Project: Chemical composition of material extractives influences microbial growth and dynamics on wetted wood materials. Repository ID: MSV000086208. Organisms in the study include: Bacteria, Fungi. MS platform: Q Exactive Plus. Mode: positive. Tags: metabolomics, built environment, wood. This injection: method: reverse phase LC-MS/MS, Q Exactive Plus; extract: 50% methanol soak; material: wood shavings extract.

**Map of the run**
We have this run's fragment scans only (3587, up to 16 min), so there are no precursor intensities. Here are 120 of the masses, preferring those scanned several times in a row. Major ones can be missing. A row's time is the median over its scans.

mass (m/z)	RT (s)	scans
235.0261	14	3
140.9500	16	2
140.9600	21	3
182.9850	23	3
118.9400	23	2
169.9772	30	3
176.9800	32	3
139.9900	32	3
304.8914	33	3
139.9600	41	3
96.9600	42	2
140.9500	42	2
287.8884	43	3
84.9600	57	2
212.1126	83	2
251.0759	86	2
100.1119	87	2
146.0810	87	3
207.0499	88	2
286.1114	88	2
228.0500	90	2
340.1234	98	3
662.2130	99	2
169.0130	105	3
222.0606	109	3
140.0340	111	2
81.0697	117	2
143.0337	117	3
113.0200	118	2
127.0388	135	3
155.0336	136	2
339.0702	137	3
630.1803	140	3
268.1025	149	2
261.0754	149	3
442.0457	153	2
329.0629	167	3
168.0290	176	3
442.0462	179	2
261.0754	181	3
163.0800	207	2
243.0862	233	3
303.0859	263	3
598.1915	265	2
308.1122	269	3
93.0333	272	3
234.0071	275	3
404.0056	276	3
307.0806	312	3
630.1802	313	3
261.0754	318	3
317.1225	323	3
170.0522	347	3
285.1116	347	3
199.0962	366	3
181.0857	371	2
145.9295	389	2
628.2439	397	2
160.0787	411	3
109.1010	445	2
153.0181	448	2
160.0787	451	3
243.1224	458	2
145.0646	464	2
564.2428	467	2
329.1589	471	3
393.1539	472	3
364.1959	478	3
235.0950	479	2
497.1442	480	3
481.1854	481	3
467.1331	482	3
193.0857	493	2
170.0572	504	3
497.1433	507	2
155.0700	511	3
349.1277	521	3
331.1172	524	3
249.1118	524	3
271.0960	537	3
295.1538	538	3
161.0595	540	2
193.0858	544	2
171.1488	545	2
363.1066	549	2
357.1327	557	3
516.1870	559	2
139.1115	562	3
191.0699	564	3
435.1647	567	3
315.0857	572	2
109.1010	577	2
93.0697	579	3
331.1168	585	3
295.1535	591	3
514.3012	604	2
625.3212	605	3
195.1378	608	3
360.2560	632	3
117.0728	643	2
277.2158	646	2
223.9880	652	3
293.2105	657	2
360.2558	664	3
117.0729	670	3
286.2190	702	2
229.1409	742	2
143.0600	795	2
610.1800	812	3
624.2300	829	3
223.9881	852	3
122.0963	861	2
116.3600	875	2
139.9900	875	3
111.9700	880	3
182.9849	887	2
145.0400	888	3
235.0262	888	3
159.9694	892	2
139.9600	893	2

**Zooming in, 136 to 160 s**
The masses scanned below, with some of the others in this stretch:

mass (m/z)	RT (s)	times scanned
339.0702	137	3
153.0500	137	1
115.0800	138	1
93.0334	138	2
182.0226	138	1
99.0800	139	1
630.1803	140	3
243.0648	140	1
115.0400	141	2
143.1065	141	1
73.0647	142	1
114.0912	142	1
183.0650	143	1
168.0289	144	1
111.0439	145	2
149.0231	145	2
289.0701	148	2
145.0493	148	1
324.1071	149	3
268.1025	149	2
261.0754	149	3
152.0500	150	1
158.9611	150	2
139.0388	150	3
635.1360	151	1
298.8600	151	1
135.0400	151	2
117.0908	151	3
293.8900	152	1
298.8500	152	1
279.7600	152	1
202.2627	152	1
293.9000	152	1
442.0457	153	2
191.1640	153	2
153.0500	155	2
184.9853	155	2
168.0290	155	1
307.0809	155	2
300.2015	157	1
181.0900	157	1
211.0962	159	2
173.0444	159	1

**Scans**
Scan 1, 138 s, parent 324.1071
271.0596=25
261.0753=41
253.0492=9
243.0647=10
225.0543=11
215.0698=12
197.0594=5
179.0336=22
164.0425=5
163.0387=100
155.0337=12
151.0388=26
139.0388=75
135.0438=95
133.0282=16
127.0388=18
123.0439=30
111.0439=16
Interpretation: Likely formula C15H14O7 ([M+NH4]+, ion C15H18NO7+). Confidence 0.99.
Fragment ions:
  111.0439 C6H7O2+
  123.0439 C7H7O2+
  127.0388 C6H7O3+ (C9H11NO4 lost)
  133.0282 C8H5O2+ (C7H13NO5 lost)
  135.0438 C8H7O2+ (C7H11NO5 lost)
  139.0388 C7H7O3+ (C8H11NO4 lost)
  151.0388 C8H7O3+ (C7H11NO4 lost)
  155.0337 C7H7O4+ (C8H11NO3 lost)
  163.0387 C9H7O3+ (C6H11NO4 lost)
  179.0336 C9H7O4+ (C6H11NO3 lost)
  197.0594 C13H9O2+
  215.0698 C13H11O3+ (C2H7NO4 lost)
  225.0543 C14H9O3+
  243.0647 C14H11O4+
  253.0492 C15H9O4+
  261.0753 C14H13O5+ (CH5NO2 lost)
  271.0596 C15H11O5+ (2 H2O + NH3 lost)

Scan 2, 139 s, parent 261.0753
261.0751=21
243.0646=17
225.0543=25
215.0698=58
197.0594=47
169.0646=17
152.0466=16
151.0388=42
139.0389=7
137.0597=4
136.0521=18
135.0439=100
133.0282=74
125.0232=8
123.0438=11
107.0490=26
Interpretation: Ion formula C14H13O5+; adduct and structure open. Confidence 1.00. Class: Stilbenes.
Fragment ions:
  107.0490 C7H7O+ (C7H6O4 lost)
  123.0438 C7H7O2+ (C7H6O3 lost)
  125.0232 C6H5O3+ (C8H8O2 lost)
  133.0282 C8H5O2+ (C6H8O3 lost)
  135.0439 C8H7O2+ (C6H6O3 lost)
  136.0521 C8H8O2+•
  137.0597 C8H9O2+ (C6H4O3 lost)
  139.0389 C7H7O3+ (C7H6O2 lost)
  151.0388 C8H7O3+ (C6H6O2 lost)
  152.0466 C8H8O3+•
  169.0646 C12H9O+ (C2H4O4 lost)
  197.0594 C13H9O2+ (CH2O2 + H2O lost)
  215.0698 C13H11O3+ (CH2O2 lost)
  225.0543 C14H9O3+ (2 H2O lost)
  243.0646 C14H11O4+ (H2O lost)
  261.0751 C14H13O5+ precursor

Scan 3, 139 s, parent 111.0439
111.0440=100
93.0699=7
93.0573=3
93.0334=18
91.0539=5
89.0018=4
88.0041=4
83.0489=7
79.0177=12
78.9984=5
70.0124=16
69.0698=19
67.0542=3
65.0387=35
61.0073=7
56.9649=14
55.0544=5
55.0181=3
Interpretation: Ion formula C6H7O2+; adduct and structure open. May be an in-source fragment. Confidence 0.94.
Fragment ions:
  55.0181 C3H3O+ (C3H4O lost)
  55.0544 C4H7+ (C2O2 lost)
  65.0387 C5H5+ (CH2O2 lost)
  67.0542 C5H7+ (CO2 lost)
  79.0177 C5H3O+ (CH4O lost)
  83.0489 C5H7O+ (CO lost)
  93.0334 C6H5O+ (H2O lost)
  111.0440 C6H7O2+ precursor

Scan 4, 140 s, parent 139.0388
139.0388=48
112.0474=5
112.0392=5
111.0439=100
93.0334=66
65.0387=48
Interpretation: Ion formula C7H7O3+; adduct and structure open. Confidence 1.00.
Fragment ions:
  65.0387 C5H5+ (C2H2O3 lost)
  93.0334 C6H5O+ (CH2O2 lost)
  111.0439 C6H7O2+ (CO lost)
  139.0388 C7H7O3+ precursor

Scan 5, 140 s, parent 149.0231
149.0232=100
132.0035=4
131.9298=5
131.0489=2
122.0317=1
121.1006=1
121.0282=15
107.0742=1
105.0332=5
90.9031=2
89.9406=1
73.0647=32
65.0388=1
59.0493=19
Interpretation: Tentative composition C8H5O3+. May be an in-source fragment.

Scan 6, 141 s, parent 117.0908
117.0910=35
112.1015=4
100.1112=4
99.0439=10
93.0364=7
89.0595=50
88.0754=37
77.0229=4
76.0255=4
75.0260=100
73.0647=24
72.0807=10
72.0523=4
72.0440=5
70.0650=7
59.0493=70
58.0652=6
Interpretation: Tentative composition C6H13O2+. Confidence 0.63.
Fragment ions:
  59.0493 C3H7O+ (C3H6O lost)
  73.0647 C4H9O+ (C2H4O lost)
  89.0595 C4H9O2+ (C2H4 lost)
  117.0910 C6H13O2+ precursor

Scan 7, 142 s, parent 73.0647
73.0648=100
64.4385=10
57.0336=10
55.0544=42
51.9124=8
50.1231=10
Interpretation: Likely formula C4H8O ([M+H]+, ion C4H9O+). Confidence 0.91.
Fragment ions:
  55.0544 C4H7+ (H2O lost)
  57.0336 C3H5O+ (CH4 lost)
  73.0648 C4H9O+ precursor
Structure candidates for C4H8O [M+H]+, most likely first:
  2-methylpropanal, CC(C)C=O (24%)
  Butanone, CCC(C)=O (21%)
  Tetrahydrofuran, C1CCOC1 (13%)
  none of these (42%)

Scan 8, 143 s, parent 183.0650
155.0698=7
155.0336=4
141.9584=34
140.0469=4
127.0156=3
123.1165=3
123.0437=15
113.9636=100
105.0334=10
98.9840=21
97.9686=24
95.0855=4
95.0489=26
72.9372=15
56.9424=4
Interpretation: Likely formula C9H10O4 ([M+H]+, ion C9H11O4+). Some main peaks are unassigned, so the spectrum may be mixed.

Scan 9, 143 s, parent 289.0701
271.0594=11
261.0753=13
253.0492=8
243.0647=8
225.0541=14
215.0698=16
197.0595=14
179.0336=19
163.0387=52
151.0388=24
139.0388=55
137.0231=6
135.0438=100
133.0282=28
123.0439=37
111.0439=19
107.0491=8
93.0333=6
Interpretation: Ion formula C15H13O6+; adduct and structure open. Confidence 1.00.
Fragment ions:
  93.0333 C6H5O+ (C9H8O5 lost)
  107.0491 C7H7O+ (C8H6O5 lost)
  111.0439 C6H7O2+ (C9H6O4 lost)
  123.0439 C7H7O2+ (C8H6O4 lost)
  133.0282 C8H5O2+ (C7H8O4 lost)
  135.0438 C8H7O2+ (C7H6O4 lost)
  137.0231 C7H5O3+ (C8H8O3 lost)
  139.0388 C7H7O3+ (C8H6O3 lost)
  151.0388 C8H7O3+ (C7H6O3 lost)
  163.0387 C9H7O3+ (C6H6O3 lost)
  179.0336 C9H7O4+ (C6H6O2 lost)
  197.0595 C13H9O2+ (C2H4O4 lost)
  215.0698 C13H11O3+ (C2H2O3 lost)
  225.0541 C14H9O3+ (CH2O2 + H2O lost)
  243.0647 C14H11O4+ (CH2O2 lost)
  253.0492 C15H9O4+ (2 H2O lost)
  261.0753 C14H13O5+ (CO lost)
  271.0594 C15H11O5+ (H2O lost)

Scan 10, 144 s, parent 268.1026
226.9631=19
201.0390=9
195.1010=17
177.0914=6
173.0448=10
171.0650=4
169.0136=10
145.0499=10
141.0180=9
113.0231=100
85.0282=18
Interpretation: Likely formula C9H14O8 ([M+NH4]+, ion C9H18NO8+). Confidence 0.95.
Fragment ions:
  85.0282 C4H5O2+ (C5H13NO6 lost)
  113.0231 C5H5O3+
  141.0180 C6H5O4+
  145.0499 C6H9O4+ (C3H9NO4 lost)
  169.0136 C7H5O5+
  173.0448 C7H9O5+
  201.0390 C8H9O6+

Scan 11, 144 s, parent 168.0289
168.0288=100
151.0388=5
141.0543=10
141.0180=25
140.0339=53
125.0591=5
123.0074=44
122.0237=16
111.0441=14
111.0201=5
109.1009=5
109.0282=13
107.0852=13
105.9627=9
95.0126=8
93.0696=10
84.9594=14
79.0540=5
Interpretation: Likely formula C7H5NO4 ([M+H]+, ion C7H6NO4+). Confidence 0.76.
Fragment ions:
  95.0126 C5H3O2+ (C2H3NO2 lost)
  109.0282 C6H5O2+ (CHNO2 lost)
  122.0237 C6H4NO2+ (CH2O2 lost)
  140.0339 C6H6NO3+ (CO lost)
  141.0180 C6H5O4+ (HCN lost)
  168.0288 C7H6NO4+ precursor

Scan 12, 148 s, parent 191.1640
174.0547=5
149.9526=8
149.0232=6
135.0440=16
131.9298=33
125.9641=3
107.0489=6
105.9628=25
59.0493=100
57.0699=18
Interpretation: Likely formula C10H22O3 ([M+H]+, ion C10H23O3+). Confidence 0.79. Class: Organooxygen compounds.
Fragment ions:
  57.0699 C4H9+ (C6H14O3 lost)
  59.0493 C3H7O+ (C7H16O2 lost)
Structure candidates for C10H22O3 [M+H]+, most likely first:
  1-(1-butoxypropan-2-yloxy)propan-2-ol, CCCCOCC(C)OCC(C)O (18%)
  2-(2-butoxypropoxy)propan-1-ol, CCCCOC(C)COC(C)CO (5%)
  none of these (77%)

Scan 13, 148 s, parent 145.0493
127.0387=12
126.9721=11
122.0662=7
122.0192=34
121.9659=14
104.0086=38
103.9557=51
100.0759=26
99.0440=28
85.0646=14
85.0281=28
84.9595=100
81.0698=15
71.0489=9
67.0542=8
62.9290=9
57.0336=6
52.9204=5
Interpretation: Tentative composition C6H9O4+. Some main peaks are unassigned, so the spectrum may be mixed.

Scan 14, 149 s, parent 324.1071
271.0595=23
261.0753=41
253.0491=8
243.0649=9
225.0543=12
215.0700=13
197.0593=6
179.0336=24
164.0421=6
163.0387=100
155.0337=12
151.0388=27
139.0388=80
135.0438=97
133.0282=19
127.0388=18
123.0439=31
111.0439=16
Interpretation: Likely formula C15H14O7 ([M+NH4]+, ion C15H18NO7+). Confidence 0.99.
Fragment ions:
  111.0439 C6H7O2+
  123.0439 C7H7O2+
  127.0388 C6H7O3+ (C9H11NO4 lost)
  133.0282 C8H5O2+ (C7H13NO5 lost)
  135.0438 C8H7O2+ (C7H11NO5 lost)
  139.0388 C7H7O3+ (C8H11NO4 lost)
  151.0388 C8H7O3+ (C7H11NO4 lost)
  155.0337 C7H7O4+ (C8H11NO3 lost)
  163.0387 C9H7O3+ (C6H11NO4 lost)
  179.0336 C9H7O4+ (C6H11NO3 lost)
  197.0593 C13H9O2+
  215.0700 C13H11O3+ (C2H7NO4 lost)
  225.0543 C14H9O3+
  243.0649 C14H11O4+
  253.0491 C15H9O4+
  261.0753 C14H13O5+ (CH5NO2 lost)
  271.0595 C15H11O5+ (2 H2O + NH3 lost)

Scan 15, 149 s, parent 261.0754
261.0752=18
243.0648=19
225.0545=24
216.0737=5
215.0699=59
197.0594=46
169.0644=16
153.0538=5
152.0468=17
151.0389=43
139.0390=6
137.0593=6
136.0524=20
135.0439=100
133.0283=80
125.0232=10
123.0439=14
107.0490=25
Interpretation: Ion formula C14H13O5+; adduct and structure open. Confidence 1.00. Class: Stilbenes.
Fragment ions:
  107.0490 C7H7O+ (C7H6O4 lost)
  123.0439 C7H7O2+ (C7H6O3 lost)
  125.0232 C6H5O3+ (C8H8O2 lost)
  133.0283 C8H5O2+ (C6H8O3 lost)
  135.0439 C8H7O2+ (C6H6O3 lost)
  136.0524 C8H8O2+•
  137.0593 C8H9O2+ (C6H4O3 lost)
  139.0390 C7H7O3+ (C7H6O2 lost)
  151.0389 C8H7O3+ (C6H6O2 lost)
  152.0468 C8H8O3+•
  153.0538 C8H9O3+ (C6H4O2 lost)
  169.0644 C12H9O+ (C2H4O4 lost)
  197.0594 C13H9O2+ (CH2O2 + H2O lost)
  215.0699 C13H11O3+ (CH2O2 lost)
  225.0545 C14H9O3+ (2 H2O lost)
  243.0648 C14H11O4+ (H2O lost)
  261.0752 C14H13O5+ precursor

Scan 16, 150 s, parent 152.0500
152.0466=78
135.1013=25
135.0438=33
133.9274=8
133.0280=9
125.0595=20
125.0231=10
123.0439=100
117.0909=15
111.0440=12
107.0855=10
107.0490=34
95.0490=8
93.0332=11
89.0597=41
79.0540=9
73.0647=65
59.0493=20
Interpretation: Small ions: 89.0597 C4H9O2+, 73.0647 C4H9O+, 59.0493 C3H7O+. Often a marker: 89.0597 (polyethylene glycol unit); isomers are possible.

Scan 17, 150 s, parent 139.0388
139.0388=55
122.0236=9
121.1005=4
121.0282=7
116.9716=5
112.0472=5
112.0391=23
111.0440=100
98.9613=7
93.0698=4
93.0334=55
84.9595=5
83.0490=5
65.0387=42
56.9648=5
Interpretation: [M+H]+ of C7H6O3; best candidate, uncertain: 3,4-Dihydroxybenzaldehyde, O=Cc1ccc(O)c(O)c1. Confidence 0.60.
Fragment ions:
  65.0387 C5H5+ (C2H2O3 lost)
  83.0490 C5H7O+ (C2O2 lost)
  93.0334 C6H5O+ (CH2O2 lost)
  111.0440 C6H7O2+ (CO lost)
  121.0282 C7H5O2+ (H2O lost)
  139.0388 C7H7O3+ precursor
Structure candidates for C7H6O3 [M+H]+, most likely first:
  3,4-Dihydroxybenzaldehyde, O=Cc1ccc(O)c(O)c1 (60%)
  2,3-Dihydroxybenzaldehyde, O=Cc1cccc(O)c1O (6%)
  2,5-Dihydroxybenzaldehyde, O=Cc1cc(O)ccc1O (4%)
  none of these (30%)

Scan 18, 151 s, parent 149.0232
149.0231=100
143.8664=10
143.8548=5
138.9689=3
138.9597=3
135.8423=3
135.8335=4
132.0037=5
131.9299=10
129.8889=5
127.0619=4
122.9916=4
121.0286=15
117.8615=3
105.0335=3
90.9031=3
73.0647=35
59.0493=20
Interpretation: Tentative composition C8H5O3+. A better scan would help confirm this.

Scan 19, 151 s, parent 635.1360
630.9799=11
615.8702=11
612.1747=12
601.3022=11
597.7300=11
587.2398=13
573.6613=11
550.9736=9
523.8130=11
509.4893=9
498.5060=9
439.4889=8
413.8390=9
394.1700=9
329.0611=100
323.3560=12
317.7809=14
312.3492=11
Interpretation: Ion formula C30H28NaO14+; adduct and structure open. This ion alone may not settle the call. Some main peaks are unassigned, so the spectrum may be mixed.

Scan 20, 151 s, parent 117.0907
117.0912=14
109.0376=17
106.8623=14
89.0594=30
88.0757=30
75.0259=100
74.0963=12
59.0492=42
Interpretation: Ion formula C6H13O2+; adduct and structure open. A better scan would help confirm this.

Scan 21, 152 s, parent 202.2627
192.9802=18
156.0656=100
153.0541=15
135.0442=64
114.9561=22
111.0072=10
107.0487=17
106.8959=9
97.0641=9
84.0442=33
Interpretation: No annotation.

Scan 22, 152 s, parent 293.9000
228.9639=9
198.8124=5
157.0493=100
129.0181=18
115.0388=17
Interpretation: Unknown.

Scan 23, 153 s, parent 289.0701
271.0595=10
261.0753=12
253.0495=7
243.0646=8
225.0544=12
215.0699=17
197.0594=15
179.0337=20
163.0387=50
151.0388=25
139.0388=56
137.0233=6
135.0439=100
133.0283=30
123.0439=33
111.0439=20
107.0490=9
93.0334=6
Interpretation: Ion formula C15H13O6+; adduct and structure open. Confidence 1.00.
Fragment ions:
  93.0334 C6H5O+ (C9H8O5 lost)
  107.0490 C7H7O+ (C8H6O5 lost)
  111.0439 C6H7O2+ (C9H6O4 lost)
  123.0439 C7H7O2+ (C8H6O4 lost)
  133.0283 C8H5O2+ (C7H8O4 lost)
  135.0439 C8H7O2+ (C7H6O4 lost)
  137.0233 C7H5O3+ (C8H8O3 lost)
  139.0388 C7H7O3+ (C8H6O3 lost)
  151.0388 C8H7O3+ (C7H6O3 lost)
  163.0387 C9H7O3+ (C6H6O3 lost)
  179.0337 C9H7O4+ (C6H6O2 lost)
  197.0594 C13H9O2+ (C2H4O4 lost)
  215.0699 C13H11O3+ (C2H2O3 lost)
  225.0544 C14H9O3+ (CH2O2 + H2O lost)
  243.0646 C14H11O4+ (CH2O2 lost)
  253.0495 C15H9O4+ (2 H2O lost)
  261.0753 C14H13O5+ (CO lost)
  271.0595 C15H11O5+ (H2O lost)

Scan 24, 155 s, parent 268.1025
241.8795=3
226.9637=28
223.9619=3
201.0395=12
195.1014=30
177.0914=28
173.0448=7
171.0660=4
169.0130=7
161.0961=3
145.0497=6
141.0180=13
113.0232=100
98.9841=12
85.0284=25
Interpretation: Likely formula C9H14O8 ([M+NH4]+, ion C9H18NO8+). Confidence 0.95.
Fragment ions:
  85.0284 C4H5O2+ (C5H13NO6 lost)
  113.0232 C5H5O3+
  141.0180 C6H5O4+
  145.0497 C6H9O4+ (C3H9NO4 lost)
  169.0130 C7H5O5+
  173.0448 C7H9O5+
  201.0395 C8H9O6+

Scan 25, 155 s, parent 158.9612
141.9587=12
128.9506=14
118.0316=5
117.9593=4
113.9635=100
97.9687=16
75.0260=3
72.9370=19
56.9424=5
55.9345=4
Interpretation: Reads as inorganic or metal-containing ion. Confidence 0.80.

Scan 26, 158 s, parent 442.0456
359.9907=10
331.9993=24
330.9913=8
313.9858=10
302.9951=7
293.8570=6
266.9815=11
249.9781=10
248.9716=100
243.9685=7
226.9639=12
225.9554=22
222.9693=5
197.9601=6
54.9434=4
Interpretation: Reads as inorganic or metal-containing ion. Confidence 0.80.

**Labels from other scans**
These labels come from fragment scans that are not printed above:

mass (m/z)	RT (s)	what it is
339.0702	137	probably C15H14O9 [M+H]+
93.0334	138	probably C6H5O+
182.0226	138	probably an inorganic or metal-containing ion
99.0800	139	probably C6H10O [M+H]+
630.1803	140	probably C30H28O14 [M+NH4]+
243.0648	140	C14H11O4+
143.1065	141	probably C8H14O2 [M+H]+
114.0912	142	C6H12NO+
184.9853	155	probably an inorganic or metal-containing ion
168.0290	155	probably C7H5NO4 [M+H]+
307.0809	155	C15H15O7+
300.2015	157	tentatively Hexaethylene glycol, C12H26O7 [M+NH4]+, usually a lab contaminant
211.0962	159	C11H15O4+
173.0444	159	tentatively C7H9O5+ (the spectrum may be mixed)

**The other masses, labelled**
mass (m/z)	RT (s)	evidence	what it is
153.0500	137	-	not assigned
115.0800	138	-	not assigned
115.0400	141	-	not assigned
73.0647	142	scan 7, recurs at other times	probably C4H8O [M+H]+ (perhaps background, or a peak's tail)
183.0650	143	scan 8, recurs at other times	probably C9H10O4 [M+H]+ (the spectrum may be mixed) (perhaps background, or a peak's tail)
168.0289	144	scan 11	probably C7H5NO4 [M+H]+
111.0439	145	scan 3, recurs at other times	C6H7O2+ (perhaps background, or a peak's tail)
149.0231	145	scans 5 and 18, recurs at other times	tentatively C8H5O3+ (perhaps background, or a peak's tail)
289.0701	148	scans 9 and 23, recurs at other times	C15H13O6+ (perhaps background, or a peak's tail)
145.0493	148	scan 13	tentatively C6H9O4+ (the spectrum may be mixed)
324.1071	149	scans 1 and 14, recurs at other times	probably C15H14O7 [M+NH4]+ (perhaps background, or a peak's tail)
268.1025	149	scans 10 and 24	probably C9H14O8 [M+NH4]+
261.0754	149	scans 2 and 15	C14H13O5+
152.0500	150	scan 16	not assigned
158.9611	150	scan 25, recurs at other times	probably an inorganic or metal-containing ion (perhaps background, or a peak's tail)
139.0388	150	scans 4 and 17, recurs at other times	tentatively 3,4-Dihydroxybenzaldehyde, C7H6O3 [M+H]+ (perhaps background, or a peak's tail)
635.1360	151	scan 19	probably C30H28NaO14+ (the spectrum may be mixed)
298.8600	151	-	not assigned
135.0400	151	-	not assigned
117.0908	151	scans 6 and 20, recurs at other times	tentatively C6H13O2+ (perhaps background, or a peak's tail)
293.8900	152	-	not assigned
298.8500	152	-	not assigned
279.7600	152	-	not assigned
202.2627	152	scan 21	not assigned
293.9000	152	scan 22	not assigned
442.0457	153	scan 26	probably an inorganic or metal-containing ion
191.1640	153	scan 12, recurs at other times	probably C10H22O3 [M+H]+ (perhaps background, or a peak's tail)
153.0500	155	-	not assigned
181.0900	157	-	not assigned